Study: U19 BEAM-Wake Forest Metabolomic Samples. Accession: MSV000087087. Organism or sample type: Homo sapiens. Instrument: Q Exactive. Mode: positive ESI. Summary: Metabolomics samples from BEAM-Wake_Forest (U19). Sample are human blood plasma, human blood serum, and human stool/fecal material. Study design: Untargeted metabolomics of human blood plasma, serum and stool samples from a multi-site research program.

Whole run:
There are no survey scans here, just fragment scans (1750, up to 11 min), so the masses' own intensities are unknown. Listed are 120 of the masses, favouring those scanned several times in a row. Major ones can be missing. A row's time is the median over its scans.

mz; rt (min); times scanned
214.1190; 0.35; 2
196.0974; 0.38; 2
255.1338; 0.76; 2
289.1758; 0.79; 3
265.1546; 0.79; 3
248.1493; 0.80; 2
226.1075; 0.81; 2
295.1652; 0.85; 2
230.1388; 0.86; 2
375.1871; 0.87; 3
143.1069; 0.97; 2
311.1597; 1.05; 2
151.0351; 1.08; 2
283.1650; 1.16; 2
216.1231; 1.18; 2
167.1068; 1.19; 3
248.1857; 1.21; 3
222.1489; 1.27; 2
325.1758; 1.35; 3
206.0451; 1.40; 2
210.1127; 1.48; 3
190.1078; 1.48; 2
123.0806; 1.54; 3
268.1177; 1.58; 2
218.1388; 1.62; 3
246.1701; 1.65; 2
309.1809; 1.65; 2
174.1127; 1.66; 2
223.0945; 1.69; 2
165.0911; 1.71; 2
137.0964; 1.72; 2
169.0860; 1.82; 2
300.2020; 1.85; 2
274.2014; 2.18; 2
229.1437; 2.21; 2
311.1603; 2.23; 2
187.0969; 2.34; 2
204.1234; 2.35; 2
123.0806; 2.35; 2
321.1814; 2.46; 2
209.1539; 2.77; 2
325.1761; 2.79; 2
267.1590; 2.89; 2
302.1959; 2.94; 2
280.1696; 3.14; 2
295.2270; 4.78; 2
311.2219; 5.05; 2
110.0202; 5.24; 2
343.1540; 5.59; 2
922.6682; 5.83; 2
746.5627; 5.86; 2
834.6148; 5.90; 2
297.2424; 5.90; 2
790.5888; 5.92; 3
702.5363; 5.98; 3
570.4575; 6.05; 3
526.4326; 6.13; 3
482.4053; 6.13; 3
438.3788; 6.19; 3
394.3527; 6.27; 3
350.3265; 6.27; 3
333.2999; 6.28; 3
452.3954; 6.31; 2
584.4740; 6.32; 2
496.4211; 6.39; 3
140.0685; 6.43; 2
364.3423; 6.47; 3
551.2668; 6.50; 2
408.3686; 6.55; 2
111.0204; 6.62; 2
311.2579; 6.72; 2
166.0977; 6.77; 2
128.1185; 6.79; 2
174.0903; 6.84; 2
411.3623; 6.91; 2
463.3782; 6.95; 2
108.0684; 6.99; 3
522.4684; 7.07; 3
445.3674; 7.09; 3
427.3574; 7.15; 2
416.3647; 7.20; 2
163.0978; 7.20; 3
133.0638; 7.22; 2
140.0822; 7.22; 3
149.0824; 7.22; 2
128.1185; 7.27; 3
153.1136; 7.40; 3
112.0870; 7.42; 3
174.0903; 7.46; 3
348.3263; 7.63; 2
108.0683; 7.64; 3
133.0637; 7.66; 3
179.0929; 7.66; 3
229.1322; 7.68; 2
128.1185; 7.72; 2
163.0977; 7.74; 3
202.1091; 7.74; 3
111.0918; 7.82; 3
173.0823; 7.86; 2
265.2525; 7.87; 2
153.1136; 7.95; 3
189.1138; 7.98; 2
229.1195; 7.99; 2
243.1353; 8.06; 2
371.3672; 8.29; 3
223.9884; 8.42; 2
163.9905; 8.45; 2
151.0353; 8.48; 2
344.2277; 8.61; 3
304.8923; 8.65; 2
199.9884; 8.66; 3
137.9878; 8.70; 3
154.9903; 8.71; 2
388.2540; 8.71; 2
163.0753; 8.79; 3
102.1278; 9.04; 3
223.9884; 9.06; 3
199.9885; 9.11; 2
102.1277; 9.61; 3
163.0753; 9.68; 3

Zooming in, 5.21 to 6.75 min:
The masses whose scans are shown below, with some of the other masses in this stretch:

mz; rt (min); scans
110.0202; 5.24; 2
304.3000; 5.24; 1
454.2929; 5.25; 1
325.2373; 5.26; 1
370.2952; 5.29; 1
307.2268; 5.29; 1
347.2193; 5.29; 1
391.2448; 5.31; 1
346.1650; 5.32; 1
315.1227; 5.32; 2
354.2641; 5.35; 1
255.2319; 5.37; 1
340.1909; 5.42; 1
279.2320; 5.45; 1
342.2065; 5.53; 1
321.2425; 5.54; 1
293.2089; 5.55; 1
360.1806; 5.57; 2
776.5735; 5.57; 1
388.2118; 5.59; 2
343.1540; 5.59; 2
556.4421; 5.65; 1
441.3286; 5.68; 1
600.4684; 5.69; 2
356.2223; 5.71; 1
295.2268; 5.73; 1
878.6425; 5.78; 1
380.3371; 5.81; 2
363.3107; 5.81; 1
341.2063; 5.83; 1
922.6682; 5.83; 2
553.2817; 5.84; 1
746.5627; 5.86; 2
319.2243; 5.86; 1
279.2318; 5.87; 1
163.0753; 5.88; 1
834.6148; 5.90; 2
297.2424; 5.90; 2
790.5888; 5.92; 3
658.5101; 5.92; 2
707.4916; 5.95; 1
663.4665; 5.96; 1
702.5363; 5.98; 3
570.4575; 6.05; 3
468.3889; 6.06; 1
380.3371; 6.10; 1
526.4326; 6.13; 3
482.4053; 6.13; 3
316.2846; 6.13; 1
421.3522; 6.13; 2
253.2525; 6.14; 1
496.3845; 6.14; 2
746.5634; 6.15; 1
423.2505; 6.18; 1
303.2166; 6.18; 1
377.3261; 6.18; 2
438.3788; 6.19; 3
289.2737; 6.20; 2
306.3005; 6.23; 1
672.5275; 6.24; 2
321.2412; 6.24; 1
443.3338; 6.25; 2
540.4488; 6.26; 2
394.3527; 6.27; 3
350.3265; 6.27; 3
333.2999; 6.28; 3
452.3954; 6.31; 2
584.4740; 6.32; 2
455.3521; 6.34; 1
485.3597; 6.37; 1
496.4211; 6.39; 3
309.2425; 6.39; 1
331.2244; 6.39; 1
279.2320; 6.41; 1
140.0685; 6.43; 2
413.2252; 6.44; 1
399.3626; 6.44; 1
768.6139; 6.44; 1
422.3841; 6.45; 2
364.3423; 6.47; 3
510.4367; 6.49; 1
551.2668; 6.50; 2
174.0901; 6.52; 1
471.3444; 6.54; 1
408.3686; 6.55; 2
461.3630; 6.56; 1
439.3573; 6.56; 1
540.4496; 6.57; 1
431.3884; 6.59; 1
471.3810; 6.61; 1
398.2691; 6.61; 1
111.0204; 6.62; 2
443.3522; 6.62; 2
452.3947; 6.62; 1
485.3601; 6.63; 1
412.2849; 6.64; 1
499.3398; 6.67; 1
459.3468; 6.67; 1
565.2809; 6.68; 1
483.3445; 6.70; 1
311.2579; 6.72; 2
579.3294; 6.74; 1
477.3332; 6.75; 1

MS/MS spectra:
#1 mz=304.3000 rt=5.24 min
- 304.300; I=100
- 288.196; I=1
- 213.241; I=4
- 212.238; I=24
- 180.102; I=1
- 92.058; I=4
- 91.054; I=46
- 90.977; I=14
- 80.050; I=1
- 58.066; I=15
Composition C21H38N+; not identified further. Estimated probability 1.00. Class: Benzene and substituted derivatives.
Peak formulas, by exact mass: 58.066 C3H8N+; 91.054 C7H7+; 212.238 C14H30N+ loss of C7H8; 304.300 C21H38N+ precursor

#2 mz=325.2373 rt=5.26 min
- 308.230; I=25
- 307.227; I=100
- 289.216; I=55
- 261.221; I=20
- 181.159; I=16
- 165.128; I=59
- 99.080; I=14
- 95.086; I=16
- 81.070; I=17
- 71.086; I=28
Composition C19H33O4+; not identified further. Estimated probability 1.00.
Peak formulas, by exact mass: 71.086 C5H11+; 81.070 C6H9+; 95.086 C7H11+; 99.080 C6H11O+; 165.128 C11H17O+; 181.159 C12H21O+; 261.221 C18H29O+ loss of CH2O2 + H2O; 289.216 C19H29O2+ loss of 2 H2O; 307.227 C19H31O3+ loss of H2O

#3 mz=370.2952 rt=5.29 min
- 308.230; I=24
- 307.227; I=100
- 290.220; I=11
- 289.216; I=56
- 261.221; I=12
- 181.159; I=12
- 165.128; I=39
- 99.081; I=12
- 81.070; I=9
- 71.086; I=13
C21H40NO4+; most likely C21H36O4 as [M+NH4]+. No structure assigned. Estimated probability 0.93.
Peak formulas, by exact mass: 71.086 C5H11+; 81.070 C6H9+; 99.081 C6H11O+; 165.128 C11H17O+; 181.159 C12H21O+; 261.221 C18H29O+; 289.216 C19H29O2+; 307.227 C19H31O3+

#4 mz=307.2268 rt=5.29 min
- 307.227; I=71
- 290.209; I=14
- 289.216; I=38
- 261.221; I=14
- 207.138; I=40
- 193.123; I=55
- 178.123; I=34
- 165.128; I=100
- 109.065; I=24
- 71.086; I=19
Composition C19H31O3+; not identified further. Estimated probability 0.99.
Peak formulas, by exact mass: 71.086 C5H11+; 109.065 C7H9O+; 165.128 C11H17O+; 193.123 C12H17O2+; 207.138 C13H19O2+; 261.221 C18H29O+ loss of CH2O2; 289.216 C19H29O2+ loss of H2O; 307.227 C19H31O3+ precursor

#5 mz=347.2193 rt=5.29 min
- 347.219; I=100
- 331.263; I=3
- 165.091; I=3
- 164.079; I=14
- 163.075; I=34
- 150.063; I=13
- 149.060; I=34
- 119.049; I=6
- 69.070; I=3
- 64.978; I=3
Composition C19H32NaO4+; not identified further. This ion alone may not settle the call. Estimated probability 0.96.
Peak formulas, by exact mass: 69.070 C5H9+; 119.049 C8H7O+; 149.060 C9H9O2+; 163.075 C10H11O2+; 165.091 C10H13O2+; 347.219 C19H32NaO4+ precursor

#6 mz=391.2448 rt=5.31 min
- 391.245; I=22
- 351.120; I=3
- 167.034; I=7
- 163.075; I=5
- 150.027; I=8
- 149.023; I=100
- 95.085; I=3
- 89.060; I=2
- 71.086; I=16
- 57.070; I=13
Best ion formula, uncertain: C21H36NaO5+. A better scan would help confirm this. Estimated probability 0.70.
Peak formulas, by exact mass: 57.070 C4H9+; 71.086 C5H11+; 149.023 C8H5O3+; 163.075 C10H11O2+; 167.034 C8H7O4+; 391.245 C21H36NaO5+ precursor

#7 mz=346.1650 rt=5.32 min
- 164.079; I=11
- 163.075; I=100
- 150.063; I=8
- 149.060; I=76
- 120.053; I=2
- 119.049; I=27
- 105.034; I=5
Tentatively 2-(2-benzoyloxyethoxy)ethyl 4-methylbenzoate, Cc1ccc(C(=O)OCCOCCOC(=O)c2ccccc2)cc1 or a related isomer (C19H20O5, [M+NH4]+). Estimated probability 0.51. Class: Benzene and substituted derivatives.
Peak formulas, by exact mass: 105.034 C7H5O+; 119.049 C8H7O+; 149.060 C9H9O2+; 163.075 C10H11O2+
Candidates for C19H20O5 [M+NH4]+, with the chance of each: 2-(2-benzoyloxyethoxy)ethyl 4-methylbenzoate, Cc1ccc(C(=O)OCCOCCOC(=O)c2ccccc2)cc1: 0.39; Cc1cccc(C(=O)OCCOCCOC(=O)c2ccccc2)c1 (in silico): 0.04; other: 0.57

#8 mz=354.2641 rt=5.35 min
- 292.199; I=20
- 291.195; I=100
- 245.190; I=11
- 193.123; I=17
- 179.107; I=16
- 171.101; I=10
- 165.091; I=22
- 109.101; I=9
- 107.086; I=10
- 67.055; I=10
Composition C20H36NO4+; not identified further. Estimated probability 1.00. Class: Fatty Acyls.
Peak formulas, by exact mass: 67.055 C5H7+; 107.086 C8H11+; 109.101 C8H13+; 165.091 C10H13O2+; 171.101 C9H15O3+; 179.107 C11H15O2+; 193.123 C12H17O2+; 245.190 C17H25O+; 291.195 C18H27O3+

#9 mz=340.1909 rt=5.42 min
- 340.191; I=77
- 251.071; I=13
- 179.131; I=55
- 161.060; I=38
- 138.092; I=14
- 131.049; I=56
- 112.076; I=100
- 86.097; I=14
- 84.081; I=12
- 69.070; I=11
Composition C21H26NO3+; not identified further. Estimated probability 0.99. Class: Benzodioxoles.
Peak formulas, by exact mass: 69.070 C5H9+; 84.081 C5H10N+; 86.097 C5H12N+; 112.076 C6H10NO+; 131.049 C9H7O+; 138.092 C8H12NO+; 161.060 C10H9O2+; 179.131 C11H17NO+•; 340.191 C21H26NO3+ precursor

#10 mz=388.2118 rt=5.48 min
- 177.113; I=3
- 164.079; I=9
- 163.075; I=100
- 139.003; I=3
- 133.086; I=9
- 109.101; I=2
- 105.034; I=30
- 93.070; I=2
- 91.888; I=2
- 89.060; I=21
C22H30NO5+; most likely C22H26O5 as [M+NH4]+. No structure assigned. Estimated probability 0.94.
Peak formulas, by exact mass: 105.034 C7H5O+; 163.075 C10H11O2+

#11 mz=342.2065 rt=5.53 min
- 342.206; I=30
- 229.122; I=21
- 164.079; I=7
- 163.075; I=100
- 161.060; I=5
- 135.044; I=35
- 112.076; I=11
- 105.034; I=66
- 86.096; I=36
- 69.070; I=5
Composition C21H28NO3+; not identified further. Estimated probability 1.00. Class: Benzodioxoles.
Peak formulas, by exact mass: 69.070 C5H9+; 86.096 C5H12N+; 105.034 C7H5O+; 112.076 C6H10NO+; 135.044 C8H7O2+; 161.060 C10H9O2+; 163.075 C10H11O2+; 229.122 C15H17O2+; 342.206 C21H28NO3+ precursor

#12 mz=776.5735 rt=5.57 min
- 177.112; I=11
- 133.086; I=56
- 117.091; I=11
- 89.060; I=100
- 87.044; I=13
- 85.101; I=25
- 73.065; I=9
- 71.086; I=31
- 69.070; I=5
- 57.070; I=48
C38H82NO14+; most likely C38H78O14 as [M+NH4]+. No structure assigned. Estimated probability 0.93. Class: Organooxygen compounds.
Peak formulas, by exact mass: 57.070 C4H9+; 69.070 C5H9+; 71.086 C5H11+; 73.065 C4H9O+; 85.101 C6H13+; 87.044 C4H7O2+; 89.060 C4H9O2+; 117.091 C6H13O2+; 133.086 C6H13O3+; 177.112 C8H17O4+
Candidates for C38H78O14 [M+NH4]+, with the chance of each: CCCCCCCCCCCCOCCOCCOCCOCCOCCOCCOCCOCCOCCOCCOCCOCCOCCO: 0.47; other: 0.53

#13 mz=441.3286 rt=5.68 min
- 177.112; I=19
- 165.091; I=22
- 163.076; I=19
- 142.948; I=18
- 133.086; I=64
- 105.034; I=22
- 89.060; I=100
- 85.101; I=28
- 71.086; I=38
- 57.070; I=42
By mass alone: 165.091 C10H13O2+, 133.086 C6H13O3+, 89.060 C4H9O2+, 85.101 C6H13+, 71.086 C5H11+, 57.070 C4H9+. No confident formula. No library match.

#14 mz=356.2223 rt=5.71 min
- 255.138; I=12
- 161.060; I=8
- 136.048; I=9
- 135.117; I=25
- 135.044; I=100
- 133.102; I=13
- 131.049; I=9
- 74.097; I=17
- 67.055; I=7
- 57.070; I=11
Composition C22H30NO3+; not identified further. Estimated probability 1.00. Class: Benzodioxoles.
Peak formulas, by exact mass: 57.070 C4H9+; 67.055 C5H7+; 74.097 C4H12N+; 131.049 C9H7O+; 133.102 C10H13+; 135.044 C8H7O2+; 135.117 C10H15+; 161.060 C10H9O2+; 255.138 C17H19O2+

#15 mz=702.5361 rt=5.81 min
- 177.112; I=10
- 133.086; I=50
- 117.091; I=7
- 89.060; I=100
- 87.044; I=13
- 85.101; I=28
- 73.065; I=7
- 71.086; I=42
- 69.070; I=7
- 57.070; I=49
C35H76NO12+; most likely C35H72O12 as [M+NH4]+. No structure assigned. Estimated probability 0.96. Class: Organooxygen compounds.
Peak formulas, by exact mass: 57.070 C4H9+; 69.070 C5H9+; 71.086 C5H11+; 73.065 C4H9O+; 85.101 C6H13+; 87.044 C4H7O2+; 89.060 C4H9O2+; 117.091 C6H13O2+; 133.086 C6H13O3+; 177.112 C8H17O4+

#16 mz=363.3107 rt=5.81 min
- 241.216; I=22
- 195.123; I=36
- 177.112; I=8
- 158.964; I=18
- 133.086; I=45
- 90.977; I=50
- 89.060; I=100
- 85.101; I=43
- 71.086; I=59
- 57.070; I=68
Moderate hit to 3,6,9,12-Tetraoxatetracosan-1-ol, CCCCCCCCCCCCOCCOCCOCCOCCO; C20H42O5 as [M+H]+. The formula is firmer than the structure. Chain, branch and double-bond positions are not determined.
Peak formulas, by exact mass: 57.070 C4H9+; 71.086 C5H11+; 85.101 C6H13+; 195.123 C8H19O5+

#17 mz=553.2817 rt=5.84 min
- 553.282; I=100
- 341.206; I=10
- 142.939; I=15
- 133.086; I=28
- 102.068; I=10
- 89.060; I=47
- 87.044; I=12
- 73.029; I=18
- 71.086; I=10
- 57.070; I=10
By mass alone: 133.086 C6H13O3+, 89.060 C4H9O2+, 87.044 C4H7O2+, 73.029 C3H5O2+, 71.086 C5H11+, 57.070 C4H9+. No confident formula. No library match.

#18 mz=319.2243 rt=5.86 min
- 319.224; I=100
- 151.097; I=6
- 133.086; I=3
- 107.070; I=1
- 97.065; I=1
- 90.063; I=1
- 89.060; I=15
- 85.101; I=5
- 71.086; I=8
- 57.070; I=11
Composition C18H32NaO3+; not identified further. This ion alone may not settle the call. Estimated probability 0.97.
Peak formulas, by exact mass: 57.070 C4H9+; 71.086 C5H11+; 85.101 C6H13+; 97.065 C6H9O+; 107.070 C4H11O3+; 319.224 C18H32NaO3+ precursor

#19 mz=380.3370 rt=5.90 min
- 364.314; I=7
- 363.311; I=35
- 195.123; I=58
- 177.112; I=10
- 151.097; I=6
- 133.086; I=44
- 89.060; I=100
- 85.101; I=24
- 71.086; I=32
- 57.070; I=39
Comes out with scan 16, and together they fit one molecule, C20H42O5, as [M+H]+ there and [M+NH4]+ here. Likely 3,6,9,12-Tetraoxatetracosan-1-ol, CCCCCCCCCCCCOCCOCCOCCOCCO or a close isomer (C20H42O5, [M+NH4]+). Estimated probability 0.79. Class: Organooxygen compounds.
Peak formulas, by exact mass: 57.070 C4H9+; 71.086 C5H11+; 85.101 C6H13+; 151.097 C6H15O4+; 195.123 C8H19O5+; 363.311 C20H43O5+ loss of NH3

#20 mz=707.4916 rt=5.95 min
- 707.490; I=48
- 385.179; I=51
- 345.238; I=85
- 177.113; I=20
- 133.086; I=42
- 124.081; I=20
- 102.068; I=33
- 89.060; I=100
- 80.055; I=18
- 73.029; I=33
Comes out with scan 15, and together they fit one molecule, C35H72O12, as [M+NH4]+ there and [M+Na]+ here. The ion is then C35H72NaO12+.
Peak formulas, by exact mass: 73.029 C3H5O2+; 89.060 C4H9O2+; 133.086 C6H13O3+; 177.113 C8H17O4+; 707.490 C35H72NaO12+ precursor

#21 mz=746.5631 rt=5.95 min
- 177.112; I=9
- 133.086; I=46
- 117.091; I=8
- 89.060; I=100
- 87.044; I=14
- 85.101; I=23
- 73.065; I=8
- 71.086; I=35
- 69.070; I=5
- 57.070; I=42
C37H80NO13+; most likely C37H76O13 as [M+NH4]+. No structure assigned. Estimated probability 0.98. Class: Organooxygen compounds.
Peak formulas, by exact mass: 57.070 C4H9+; 69.070 C5H9+; 71.086 C5H11+; 73.065 C4H9O+; 85.101 C6H13+; 87.044 C4H7O2+; 89.060 C4H9O2+; 117.091 C6H13O2+; 133.086 C6H13O3+; 177.112 C8H17O4+

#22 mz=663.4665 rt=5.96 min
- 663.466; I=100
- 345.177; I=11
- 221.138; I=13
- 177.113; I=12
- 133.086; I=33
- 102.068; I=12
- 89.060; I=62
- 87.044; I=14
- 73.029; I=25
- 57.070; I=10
Best ion formula, uncertain: C33H68NaO11+. This ion alone may not settle the call. Estimated probability 0.68.
Peak formulas, by exact mass: 57.070 C4H9+; 73.029 C3H5O2+; 87.044 C4H7O2+; 89.060 C4H9O2+; 133.086 C6H13O3+; 177.113 C8H17O4+; 221.138 C10H21O5+; 345.177 C13H29O10+; 663.466 C33H68NaO11+ precursor

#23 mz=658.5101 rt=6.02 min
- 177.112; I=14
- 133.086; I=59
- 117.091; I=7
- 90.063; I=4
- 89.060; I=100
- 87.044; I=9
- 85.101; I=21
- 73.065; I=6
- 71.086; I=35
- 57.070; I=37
Tentatively C13-Alcohol-10-ethoxylate, CCCCCCCCCCCCCOCCOCCOCCOCCOCCOCCOCCOCCOCCOCCO or a related isomer (C33H68O11, [M+NH4]+). Estimated probability 0.53. Class: Organooxygen compounds.
Peak formulas, by exact mass: 57.070 C4H9+; 71.086 C5H11+; 73.065 C4H9O+; 85.101 C6H13+; 87.044 C4H7O2+; 89.060 C4H9O2+; 117.091 C6H13O2+; 133.086 C6H13O3+; 177.112 C8H17O4+
Candidates for C33H68O11 [M+NH4]+, with the chance of each: C13-Alcohol-10-ethoxylate, CCCCCCCCCCCCCOCCOCCOCCOCCOCCOCCOCCOCCOCCOCCO: 0.38; CC(C)CCCCCCCCCCOCCOCCOCCOCCOCCOCCOCCOCCOCCOCCO: 0.04; other: 0.58

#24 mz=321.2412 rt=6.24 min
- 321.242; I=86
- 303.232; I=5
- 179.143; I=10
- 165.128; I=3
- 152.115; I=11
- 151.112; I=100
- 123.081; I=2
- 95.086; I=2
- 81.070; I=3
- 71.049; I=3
Tentatively 11-(3,4-dimethyl-5-propylfuran-2-yl)undec-10-enoic acid, CCCc1oc(C=CCCCCCCCCC(=O)O)c(C)c1C or a related isomer (C20H32O3, [M+H]+). Estimated probability 0.60.
Peak formulas, by exact mass: 151.112 C10H15O+; 179.143 C12H19O+; 303.232 C20H31O2+ loss of H2O; 321.242 C20H33O3+ precursor

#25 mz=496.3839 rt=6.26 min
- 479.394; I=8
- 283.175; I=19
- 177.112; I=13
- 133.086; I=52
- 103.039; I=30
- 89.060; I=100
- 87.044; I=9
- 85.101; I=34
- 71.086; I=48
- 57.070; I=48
Tentatively CCCCCCCCCCCCCOCCOCCOCCOCCOCCOCC(=O)O or a related isomer (C25H50O8, [M+NH4]+). Estimated probability 0.58. Class: Carboxylic acids and derivatives.
Peak formulas, by exact mass: 57.070 C4H9+; 71.086 C5H11+; 85.101 C6H13+; 87.044 C4H7O2+; 89.060 C4H9O2+; 103.039 C4H7O3+; 133.086 C6H13O3+; 177.112 C8H17O4+; 283.175 C12H27O7+

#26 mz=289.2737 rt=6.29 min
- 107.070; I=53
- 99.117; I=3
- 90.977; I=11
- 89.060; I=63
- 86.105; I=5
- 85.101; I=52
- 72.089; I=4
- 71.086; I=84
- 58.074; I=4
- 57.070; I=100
C17H37O3+; most likely C17H36O3 as [M+H]+. No structure assigned. Estimated probability 1.00. Class: Organooxygen compounds.
Peak formulas, by exact mass: 57.070 C4H9+; 71.086 C5H11+; 85.101 C6H13+; 107.070 C4H11O3+
Candidates for C17H36O3 [M+H]+, with the chance of each: 2-(2-tridecoxyethoxy)ethanol, CCCCCCCCCCCCCOCCOCCO: 0.27; other: 0.73

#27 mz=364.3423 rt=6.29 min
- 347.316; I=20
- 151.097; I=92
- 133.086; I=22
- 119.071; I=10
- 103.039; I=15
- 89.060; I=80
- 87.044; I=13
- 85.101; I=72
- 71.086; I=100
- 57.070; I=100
C20H46NO4+; most likely C20H42O4 as [M+NH4]+. No structure assigned. Estimated probability 0.99. Class: Organooxygen compounds.
Peak formulas, by exact mass: 57.070 C4H9+; 71.086 C5H11+; 85.101 C6H13+; 87.044 C4H7O2+; 103.039 C4H7O3+; 119.071 C5H11O3+; 151.097 C6H15O4+; 347.316 C20H43O4+ loss of NH3
Candidates for C20H42O4 [M+NH4]+, with the chance of each: 2-[2-(2-tetradecoxyethoxy)ethoxy]ethanol, CCCCCCCCCCCCCCOCCOCCOCCO: 0.44; other: 0.56

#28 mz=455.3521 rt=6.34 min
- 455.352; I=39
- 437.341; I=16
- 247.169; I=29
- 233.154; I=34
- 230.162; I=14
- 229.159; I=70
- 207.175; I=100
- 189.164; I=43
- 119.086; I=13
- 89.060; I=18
Composition C30H47O3+; not identified further. Estimated probability 1.00. Class: Prenol lipids.
Peak formulas, by exact mass: 119.086 C9H11+; 189.164 C14H21+; 207.175 C14H23O+; 229.159 C16H21O+; 233.154 C15H21O2+; 247.169 C16H23O2+; 437.341 C30H45O2+ loss of H2O; 455.352 C30H47O3+ precursor

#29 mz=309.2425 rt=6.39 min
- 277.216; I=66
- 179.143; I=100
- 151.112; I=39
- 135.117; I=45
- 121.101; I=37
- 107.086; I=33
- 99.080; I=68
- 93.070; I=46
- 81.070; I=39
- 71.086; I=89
Composition C19H33O3+; not identified further. Estimated probability 1.00. Class: Fatty Acyls.
Peak formulas, by exact mass: 71.086 C5H11+; 81.070 C6H9+; 93.070 C7H9+; 99.080 C6H11O+; 107.086 C8H11+; 121.101 C9H13+; 135.117 C10H15+; 151.112 C10H15O+; 179.143 C12H19O+; 277.216 C18H29O2+ loss of CH4O

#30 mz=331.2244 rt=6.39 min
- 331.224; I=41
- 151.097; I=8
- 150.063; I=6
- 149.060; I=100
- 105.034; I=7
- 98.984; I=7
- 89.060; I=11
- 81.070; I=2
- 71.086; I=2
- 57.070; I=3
Tentatively the lipid FA 18:3;O methyl ester (C19H32O3, [M+Na]+). This ion alone may not settle the call. Estimated probability 0.70.
Peak formulas, by exact mass: 105.034 C7H5O+; 149.060 C9H9O2+; 331.224 C19H32NaO3+ precursor

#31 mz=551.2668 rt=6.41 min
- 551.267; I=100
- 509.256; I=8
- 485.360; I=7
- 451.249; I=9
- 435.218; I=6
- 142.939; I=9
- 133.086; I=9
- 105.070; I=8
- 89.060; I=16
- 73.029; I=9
Neutral losses: C2H2O to 509.256. By mass alone: 133.086 C6H13O3+, 105.070 C8H9+, 89.060 C4H9O2+, 73.029 C3H5O2+. No confident formula. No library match.

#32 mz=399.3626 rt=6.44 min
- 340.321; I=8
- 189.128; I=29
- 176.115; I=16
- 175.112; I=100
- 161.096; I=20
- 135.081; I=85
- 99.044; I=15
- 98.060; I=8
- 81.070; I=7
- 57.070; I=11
Composition C28H47O+; not identified further. Estimated probability 0.96.
Peak formulas, by exact mass: 57.070 C4H9+; 81.070 C6H9+; 135.081 C9H11O+; 161.096 C11H13O+; 175.112 C12H15O+; 189.128 C13H17O+
Candidates, with the chance of each: CC(=CCCC1(C)CCc2ccc(C)c(C)c2O1)CCCC(C)CCCC(C)C as [M+H]+: 0.15; Beta-tocopherol, Cc1cc(O)c(C)c2c1OC(C)(CCCC(C)CCCC(C)CCCC(C)C)CC2 as [M+H-H2O]+: 0.04; other: 0.81

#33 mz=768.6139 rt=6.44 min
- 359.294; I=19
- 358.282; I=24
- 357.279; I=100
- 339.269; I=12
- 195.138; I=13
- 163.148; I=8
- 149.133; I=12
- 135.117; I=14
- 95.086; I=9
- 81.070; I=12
Tentatively CC(CCC(=O)O)C1CCC2C3CCC4CC(OC(=O)CCC(C)C5CCC6C7C(O)CC8CC(O)CCC8(C)C7CCC56C)CCC4(C)C3CCC12C or a related isomer (C48H78O6, [M+NH4]+). Estimated probability 0.52. Class: Steroids and steroid derivatives.
Peak formulas, by exact mass: 81.070 C6H9+; 95.086 C7H11+; 135.117 C10H15+; 149.133 C11H17+; 163.148 C12H19+; 195.138 C12H19O2+; 339.269 C24H35O+; 357.279 C24H37O2+; 359.294 C24H39O2+
Candidates for C48H78O6 [M+NH4]+, with the chance of each: CC(CCC(=O)O)C1CCC2C3CCC4CC(OC(=O)CCC(C)C5CCC6C7C(O)CC8CC(O)CCC8(C)C7CCC56C)CCC4(C)C3CCC12C: 0.06; CC(CCC(=O)O)C1CCC2C3CCC4CC(OC(=O)CCC(C)C5CCC6C7CC(O)C8CC(O)CCC8(C)C7CCC56C)CCC4(C)C3CCC12C: 0.05; CC(CCC(=O)OC1CCC2(C)C(C1)CC(O)C1C2CCC2(C)C(C(C)CCC(=O)O)CCC12)C1CCC2C3C(O)CC4CCCCC4(C)C3CCC12C: 0.04; other: 0.85

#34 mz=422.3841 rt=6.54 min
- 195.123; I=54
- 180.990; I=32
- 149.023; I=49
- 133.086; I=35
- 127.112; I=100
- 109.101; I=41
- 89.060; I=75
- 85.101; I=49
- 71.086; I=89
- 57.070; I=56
C23H52NO5+; most likely C23H48O5 as [M+NH4]+. No structure assigned. Estimated probability 0.96.
Peak formulas, by exact mass: 57.070 C4H9+; 71.086 C5H11+; 85.101 C6H13+; 109.101 C8H13+; 127.112 C8H15O+; 195.123 C8H19O5+

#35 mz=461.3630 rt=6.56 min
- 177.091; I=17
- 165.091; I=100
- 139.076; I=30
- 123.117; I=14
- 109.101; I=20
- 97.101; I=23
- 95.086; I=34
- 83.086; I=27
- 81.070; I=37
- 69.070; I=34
Composition C29H49O4+; not identified further. Estimated probability 0.97. Class: Prenol lipids. A better scan would help confirm this.
Peak formulas, by exact mass: 69.070 C5H9+; 81.070 C6H9+; 83.086 C6H11+; 95.086 C7H11+; 97.101 C7H13+; 109.101 C8H13+; 123.117 C9H15+; 139.076 C8H11O2+; 165.091 C10H13O2+; 177.091 C11H13O2+

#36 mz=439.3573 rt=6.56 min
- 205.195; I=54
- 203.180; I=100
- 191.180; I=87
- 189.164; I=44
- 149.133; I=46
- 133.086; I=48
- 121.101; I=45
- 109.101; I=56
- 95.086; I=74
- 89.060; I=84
Composition C30H47O2+; not identified further. Estimated probability 1.00. Class: Prenol lipids.
Peak formulas, by exact mass: 95.086 C7H11+; 109.101 C8H13+; 121.101 C9H13+; 149.133 C11H17+; 189.164 C14H21+; 191.180 C14H23+; 203.180 C15H23+; 205.195 C15H25+

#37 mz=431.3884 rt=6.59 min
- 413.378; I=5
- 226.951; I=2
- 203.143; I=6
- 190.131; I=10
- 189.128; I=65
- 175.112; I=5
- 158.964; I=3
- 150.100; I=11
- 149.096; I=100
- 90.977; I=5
Composition C29H51O2+; not identified further. Estimated probability 1.00. Class: Prenol lipids.
Peak formulas, by exact mass: 149.096 C10H13O+; 175.112 C12H15O+; 189.128 C13H17O+; 203.143 C14H19O+; 413.378 C29H49O+ loss of H2O

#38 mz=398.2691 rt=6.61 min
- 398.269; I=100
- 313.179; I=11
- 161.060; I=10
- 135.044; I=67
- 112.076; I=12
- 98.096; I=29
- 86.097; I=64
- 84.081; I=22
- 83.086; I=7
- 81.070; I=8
C25H36NO3+; most likely C25H35NO3 as [M+H]+. No structure assigned. Estimated probability 0.96. Class: Benzodioxoles.
Peak formulas, by exact mass: 81.070 C6H9+; 83.086 C6H11+; 84.081 C5H10N+; 86.097 C5H12N+; 98.096 C6H12N+; 112.076 C6H10NO+; 135.044 C8H7O2+; 161.060 C10H9O2+; 313.179 C20H25O3+ loss of C5H11N; 398.269 C25H36NO3+ precursor
Candidates for C25H35NO3 [M+H]+, with the chance of each: O=C(C=CCCCCCCCCC=Cc1ccc2c(c1)OCO2)N1CCCCC1: 0.48; other: 0.52

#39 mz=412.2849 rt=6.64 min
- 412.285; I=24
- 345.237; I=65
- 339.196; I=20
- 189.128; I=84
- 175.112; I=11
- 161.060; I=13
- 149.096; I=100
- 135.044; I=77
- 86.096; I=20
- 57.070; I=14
Likely Brachystamide b, CC(C)CNC(=O)C=CC=CCCCCCCCCC=Cc1ccc2c(c1)OCO2 or a close isomer (C26H37NO3, [M+H]+). Estimated probability 0.89. Class: Benzodioxoles.
Peak formulas, by exact mass: 57.070 C4H9+; 86.096 C5H12N+; 135.044 C8H7O2+; 149.096 C10H13O+; 161.060 C10H9O2+; 175.112 C12H15O+; 189.128 C13H17O+; 339.196 C22H27O3+ loss of C4H11N; 412.285 C26H38NO3+ precursor
Candidates for C26H37NO3 [M+H]+, with the chance of each: Brachystamide b, CC(C)CNC(=O)C=CC=CCCCCCCCCC=Cc1ccc2c(c1)OCO2: 0.09; CCC(C)NC(=O)C=CC=CCCCCCCCCC=Cc1ccc2c(c1)OCO2: 0.05; other: 0.86

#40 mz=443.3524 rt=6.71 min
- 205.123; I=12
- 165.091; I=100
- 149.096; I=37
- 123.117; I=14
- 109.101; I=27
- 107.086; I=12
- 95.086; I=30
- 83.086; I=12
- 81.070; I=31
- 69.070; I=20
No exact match. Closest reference: 11-oxo-alpha-amyrin, CC1CCC2(C)CCC3(C)C(=CC(=O)C4C5(C)CCC(O)C(C)(C)C5CCC43C)C2C1C ([M+H]+ 441.3727), shifted by +1.9793 (+O -CH2). So [M+H]+ of C29H46O3. The formula is firmer than the structure.
Peak formulas, by exact mass: 69.070 C5H9+; 81.070 C6H9+; 83.086 C6H11+; 95.086 C7H11+; 107.086 C8H11+; 109.101 C8H13+; 123.117 C9H15+; 149.096 C10H13O+; 165.091 C10H13O2+

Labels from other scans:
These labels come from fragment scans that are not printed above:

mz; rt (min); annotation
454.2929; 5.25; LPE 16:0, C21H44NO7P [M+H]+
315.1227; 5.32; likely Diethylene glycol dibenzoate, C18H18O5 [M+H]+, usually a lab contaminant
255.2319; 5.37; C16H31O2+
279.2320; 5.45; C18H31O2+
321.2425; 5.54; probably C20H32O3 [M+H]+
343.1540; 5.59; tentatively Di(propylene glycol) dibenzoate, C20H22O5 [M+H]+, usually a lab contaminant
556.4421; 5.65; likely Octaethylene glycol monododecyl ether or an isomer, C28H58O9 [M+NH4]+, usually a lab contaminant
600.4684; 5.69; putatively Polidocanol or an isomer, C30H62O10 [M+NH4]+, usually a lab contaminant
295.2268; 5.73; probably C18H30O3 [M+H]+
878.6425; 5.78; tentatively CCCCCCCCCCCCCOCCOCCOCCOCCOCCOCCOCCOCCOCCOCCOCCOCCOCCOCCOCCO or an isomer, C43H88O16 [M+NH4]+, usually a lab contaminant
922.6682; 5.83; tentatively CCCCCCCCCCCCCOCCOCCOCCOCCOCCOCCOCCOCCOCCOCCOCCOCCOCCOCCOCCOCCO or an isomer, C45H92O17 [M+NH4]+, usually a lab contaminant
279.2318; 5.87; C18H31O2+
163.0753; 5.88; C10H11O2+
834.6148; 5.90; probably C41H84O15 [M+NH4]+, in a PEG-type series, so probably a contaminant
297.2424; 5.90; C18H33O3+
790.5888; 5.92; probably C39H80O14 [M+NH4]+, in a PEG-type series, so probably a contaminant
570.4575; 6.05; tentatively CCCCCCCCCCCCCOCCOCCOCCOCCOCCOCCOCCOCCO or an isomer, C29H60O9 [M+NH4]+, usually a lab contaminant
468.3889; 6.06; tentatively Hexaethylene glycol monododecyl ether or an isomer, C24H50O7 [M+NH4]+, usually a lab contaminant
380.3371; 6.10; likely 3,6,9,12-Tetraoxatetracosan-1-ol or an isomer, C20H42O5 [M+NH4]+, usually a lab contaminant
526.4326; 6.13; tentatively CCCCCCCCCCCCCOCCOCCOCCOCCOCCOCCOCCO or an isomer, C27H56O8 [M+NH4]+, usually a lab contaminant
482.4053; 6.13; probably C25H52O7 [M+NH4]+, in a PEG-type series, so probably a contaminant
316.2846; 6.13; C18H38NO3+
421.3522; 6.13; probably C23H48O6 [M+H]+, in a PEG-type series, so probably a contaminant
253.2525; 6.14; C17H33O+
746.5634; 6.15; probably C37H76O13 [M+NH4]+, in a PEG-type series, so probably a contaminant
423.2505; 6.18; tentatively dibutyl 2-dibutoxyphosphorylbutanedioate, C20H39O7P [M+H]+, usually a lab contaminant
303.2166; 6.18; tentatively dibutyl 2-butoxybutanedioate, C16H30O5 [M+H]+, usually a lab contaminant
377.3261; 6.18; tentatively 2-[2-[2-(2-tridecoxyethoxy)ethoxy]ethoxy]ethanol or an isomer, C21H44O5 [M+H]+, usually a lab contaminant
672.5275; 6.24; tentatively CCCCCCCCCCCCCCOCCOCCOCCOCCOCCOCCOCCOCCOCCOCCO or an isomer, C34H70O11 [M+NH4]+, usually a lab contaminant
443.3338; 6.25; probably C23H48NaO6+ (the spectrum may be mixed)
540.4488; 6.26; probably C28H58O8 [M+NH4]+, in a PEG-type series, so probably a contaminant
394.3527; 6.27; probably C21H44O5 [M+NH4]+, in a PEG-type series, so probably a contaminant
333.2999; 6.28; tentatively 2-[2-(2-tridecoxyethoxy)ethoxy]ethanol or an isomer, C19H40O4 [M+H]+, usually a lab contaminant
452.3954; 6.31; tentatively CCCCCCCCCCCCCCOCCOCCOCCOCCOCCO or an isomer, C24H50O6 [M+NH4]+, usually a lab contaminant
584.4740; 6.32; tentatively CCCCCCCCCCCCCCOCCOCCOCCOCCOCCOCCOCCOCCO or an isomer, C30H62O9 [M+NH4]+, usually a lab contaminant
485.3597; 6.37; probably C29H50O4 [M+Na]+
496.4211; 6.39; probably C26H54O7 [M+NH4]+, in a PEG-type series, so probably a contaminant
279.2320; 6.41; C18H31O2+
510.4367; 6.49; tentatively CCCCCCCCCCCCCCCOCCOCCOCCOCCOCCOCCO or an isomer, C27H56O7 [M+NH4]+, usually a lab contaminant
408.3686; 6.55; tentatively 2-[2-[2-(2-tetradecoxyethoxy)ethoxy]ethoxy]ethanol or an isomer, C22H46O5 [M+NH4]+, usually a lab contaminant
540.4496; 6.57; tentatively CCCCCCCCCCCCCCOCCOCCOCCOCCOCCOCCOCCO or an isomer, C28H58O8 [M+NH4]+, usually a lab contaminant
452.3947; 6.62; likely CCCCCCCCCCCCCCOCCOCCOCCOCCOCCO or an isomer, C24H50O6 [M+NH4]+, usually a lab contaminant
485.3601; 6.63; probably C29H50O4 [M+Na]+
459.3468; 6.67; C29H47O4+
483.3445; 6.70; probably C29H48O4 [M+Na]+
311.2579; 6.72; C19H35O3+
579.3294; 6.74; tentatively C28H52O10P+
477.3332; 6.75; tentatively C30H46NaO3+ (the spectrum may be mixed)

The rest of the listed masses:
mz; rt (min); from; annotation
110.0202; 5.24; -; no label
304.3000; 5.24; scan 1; C21H38N+
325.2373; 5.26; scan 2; C19H33O4+
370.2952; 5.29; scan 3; probably C21H36O4 [M+NH4]+
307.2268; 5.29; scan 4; C19H31O3+
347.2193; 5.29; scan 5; probably C19H32NaO4+
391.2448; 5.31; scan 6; tentatively C21H36NaO5+
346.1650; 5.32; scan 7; tentatively 2-(2-benzoyloxyethoxy)ethyl 4-methylbenzoate or an isomer, C19H20O5 [M+NH4]+, usually a lab contaminant
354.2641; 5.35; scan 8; C20H36NO4+
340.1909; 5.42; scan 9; C21H26NO3+
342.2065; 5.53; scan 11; C21H28NO3+
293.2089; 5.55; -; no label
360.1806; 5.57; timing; probably [M+NH4]+ of the molecule that gives 343.1540 (tentatively Di(propylene glycol) dibenzoate), usually a lab contaminant
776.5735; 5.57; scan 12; probably C38H78O14 [M+NH4]+, in a PEG-type series, so probably a contaminant
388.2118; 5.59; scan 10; probably C22H26O5 [M+NH4]+
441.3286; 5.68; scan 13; no label
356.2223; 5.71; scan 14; C22H30NO3+
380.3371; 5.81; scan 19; likely 3,6,9,12-Tetraoxatetracosan-1-ol or an isomer, C20H42O5 [M+NH4]+, usually a lab contaminant
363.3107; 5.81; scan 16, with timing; probably [M+H]+ of the molecule that gives 380.3371 (likely 3,6,9,12-Tetraoxatetracosan-1-ol or an isomer), usually a lab contaminant
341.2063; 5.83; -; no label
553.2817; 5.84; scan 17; no label
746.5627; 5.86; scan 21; probably C37H76O13 [M+NH4]+, in a PEG-type series, so probably a contaminant
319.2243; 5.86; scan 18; probably C18H32NaO3+
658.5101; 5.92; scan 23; tentatively C13-Alcohol-10-ethoxylate or an isomer, C33H68O11 [M+NH4]+, usually a lab contaminant
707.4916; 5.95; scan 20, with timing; probably [M+Na]+ of the molecule that gives 702.5363 (C35H72O12), in a PEG-type series, so probably a contaminant
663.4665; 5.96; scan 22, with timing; probably [M+Na]+ of the molecule that gives 658.5101 (tentatively C13-Alcohol-10-ethoxylate or an isomer), usually a lab contaminant
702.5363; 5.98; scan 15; probably C35H72O12 [M+NH4]+, in a PEG-type series, so probably a contaminant
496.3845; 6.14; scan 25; tentatively CCCCCCCCCCCCCOCCOCCOCCOCCOCCOCC(=O)O or an isomer, C25H50O8 [M+NH4]+, usually a lab contaminant
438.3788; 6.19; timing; probably [M+NH4]+ of the molecule that gives 421.3522 (C23H48O6), in a PEG-type series, so probably a contaminant
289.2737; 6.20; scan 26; probably C17H36O3 [M+H]+, in a PEG-type series, so probably a contaminant
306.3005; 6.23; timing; probably [M+NH4]+ of the molecule that gives 289.2737 (C17H36O3), in a PEG-type series, so probably a contaminant
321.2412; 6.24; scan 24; tentatively 11-(3,4-dimethyl-5-propylfuran-2-yl)undec-10-enoic acid or an isomer, C20H32O3 [M+H]+
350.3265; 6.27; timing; probably [M+NH4]+ of the molecule that gives 333.2999 (tentatively 2-[2-(2-tridecoxyethoxy)ethoxy]ethanol or an isomer), usually a lab contaminant
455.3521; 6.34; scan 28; C30H47O3+
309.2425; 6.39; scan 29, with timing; probably [M+H]+ of the molecule that gives 331.2244 (tentatively FA 18:3;O methyl ester)
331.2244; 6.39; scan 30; tentatively FA 18:3;O methyl ester, C19H32O3 [M+Na]+
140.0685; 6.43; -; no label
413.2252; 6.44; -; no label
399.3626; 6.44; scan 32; C28H47O+
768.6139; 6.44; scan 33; tentatively CC(CCC(=O)O)C1CCC2C3CCC4CC(OC(=O)CCC(C)C5CCC6C7C(O)CC8CC(O)CCC8(C)C7CCC56C)CCC4(C)C3CCC12C or an isomer, C48H78O6 [M+NH4]+
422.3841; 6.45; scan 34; probably C23H48O5 [M+NH4]+
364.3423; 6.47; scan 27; probably C20H42O4 [M+NH4]+, in a PEG-type series, so probably a contaminant
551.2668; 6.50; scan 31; no label
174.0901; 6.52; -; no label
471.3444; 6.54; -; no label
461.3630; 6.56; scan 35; probably C29H49O4+
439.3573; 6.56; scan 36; C30H47O2+
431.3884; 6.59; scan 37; C29H51O2+
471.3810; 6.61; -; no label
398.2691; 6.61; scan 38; probably C25H35NO3 [M+H]+
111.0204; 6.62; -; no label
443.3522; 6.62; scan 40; probably C29H46O3 [M+H]+
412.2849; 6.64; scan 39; likely Brachystamide b or an isomer, C26H37NO3 [M+H]+
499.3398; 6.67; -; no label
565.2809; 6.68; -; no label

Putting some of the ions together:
- At 5.59 min, 2 masses probably come from one molecule, tentatively Di(propylene glycol) dibenzoate (C20H22O5), usually a lab contaminant: 343.1540 [M+H]+ and 360.1806 [M+NH4]+.
- At 5.81 min, 2 masses probably come from one molecule, likely 3,6,9,12-Tetraoxatetracosan-1-ol or an isomer (C20H42O5), usually a lab contaminant: 380.3371 [M+NH4]+ and 363.3107 [M+H]+.
- At 5.92 min, 2 masses probably come from one molecule, tentatively C13-Alcohol-10-ethoxylate or an isomer (C33H68O11), usually a lab contaminant: 658.5101 [M+NH4]+ and 663.4665 [M+Na]+.
- At 5.98 min, 2 masses probably come from one molecule, C35H72O12, in a PEG-type series, so probably a contaminant: 702.5363 [M+NH4]+ and 707.4916 [M+Na]+.
- At 6.13 min, 2 masses probably come from one molecule, C23H48O6, in a PEG-type series, so probably a contaminant: 421.3522 [M+H]+ and 438.3788 [M+NH4]+.
- At 6.20 min, 2 masses probably come from one molecule, C17H36O3, in a PEG-type series, so probably a contaminant: 289.2737 [M+H]+ and 306.3005 [M+NH4]+.
- At 6.28 min, 2 masses probably come from one molecule, tentatively 2-[2-(2-tridecoxyethoxy)ethoxy]ethanol or an isomer (C19H40O4), usually a lab contaminant: 333.2999 [M+H]+ and 350.3265 [M+NH4]+.
- At 6.39 min, 2 masses probably come from one molecule, tentatively FA 18:3;O methyl ester (C19H32O3): 331.2244 [M+Na]+ and 309.2425 [M+H]+.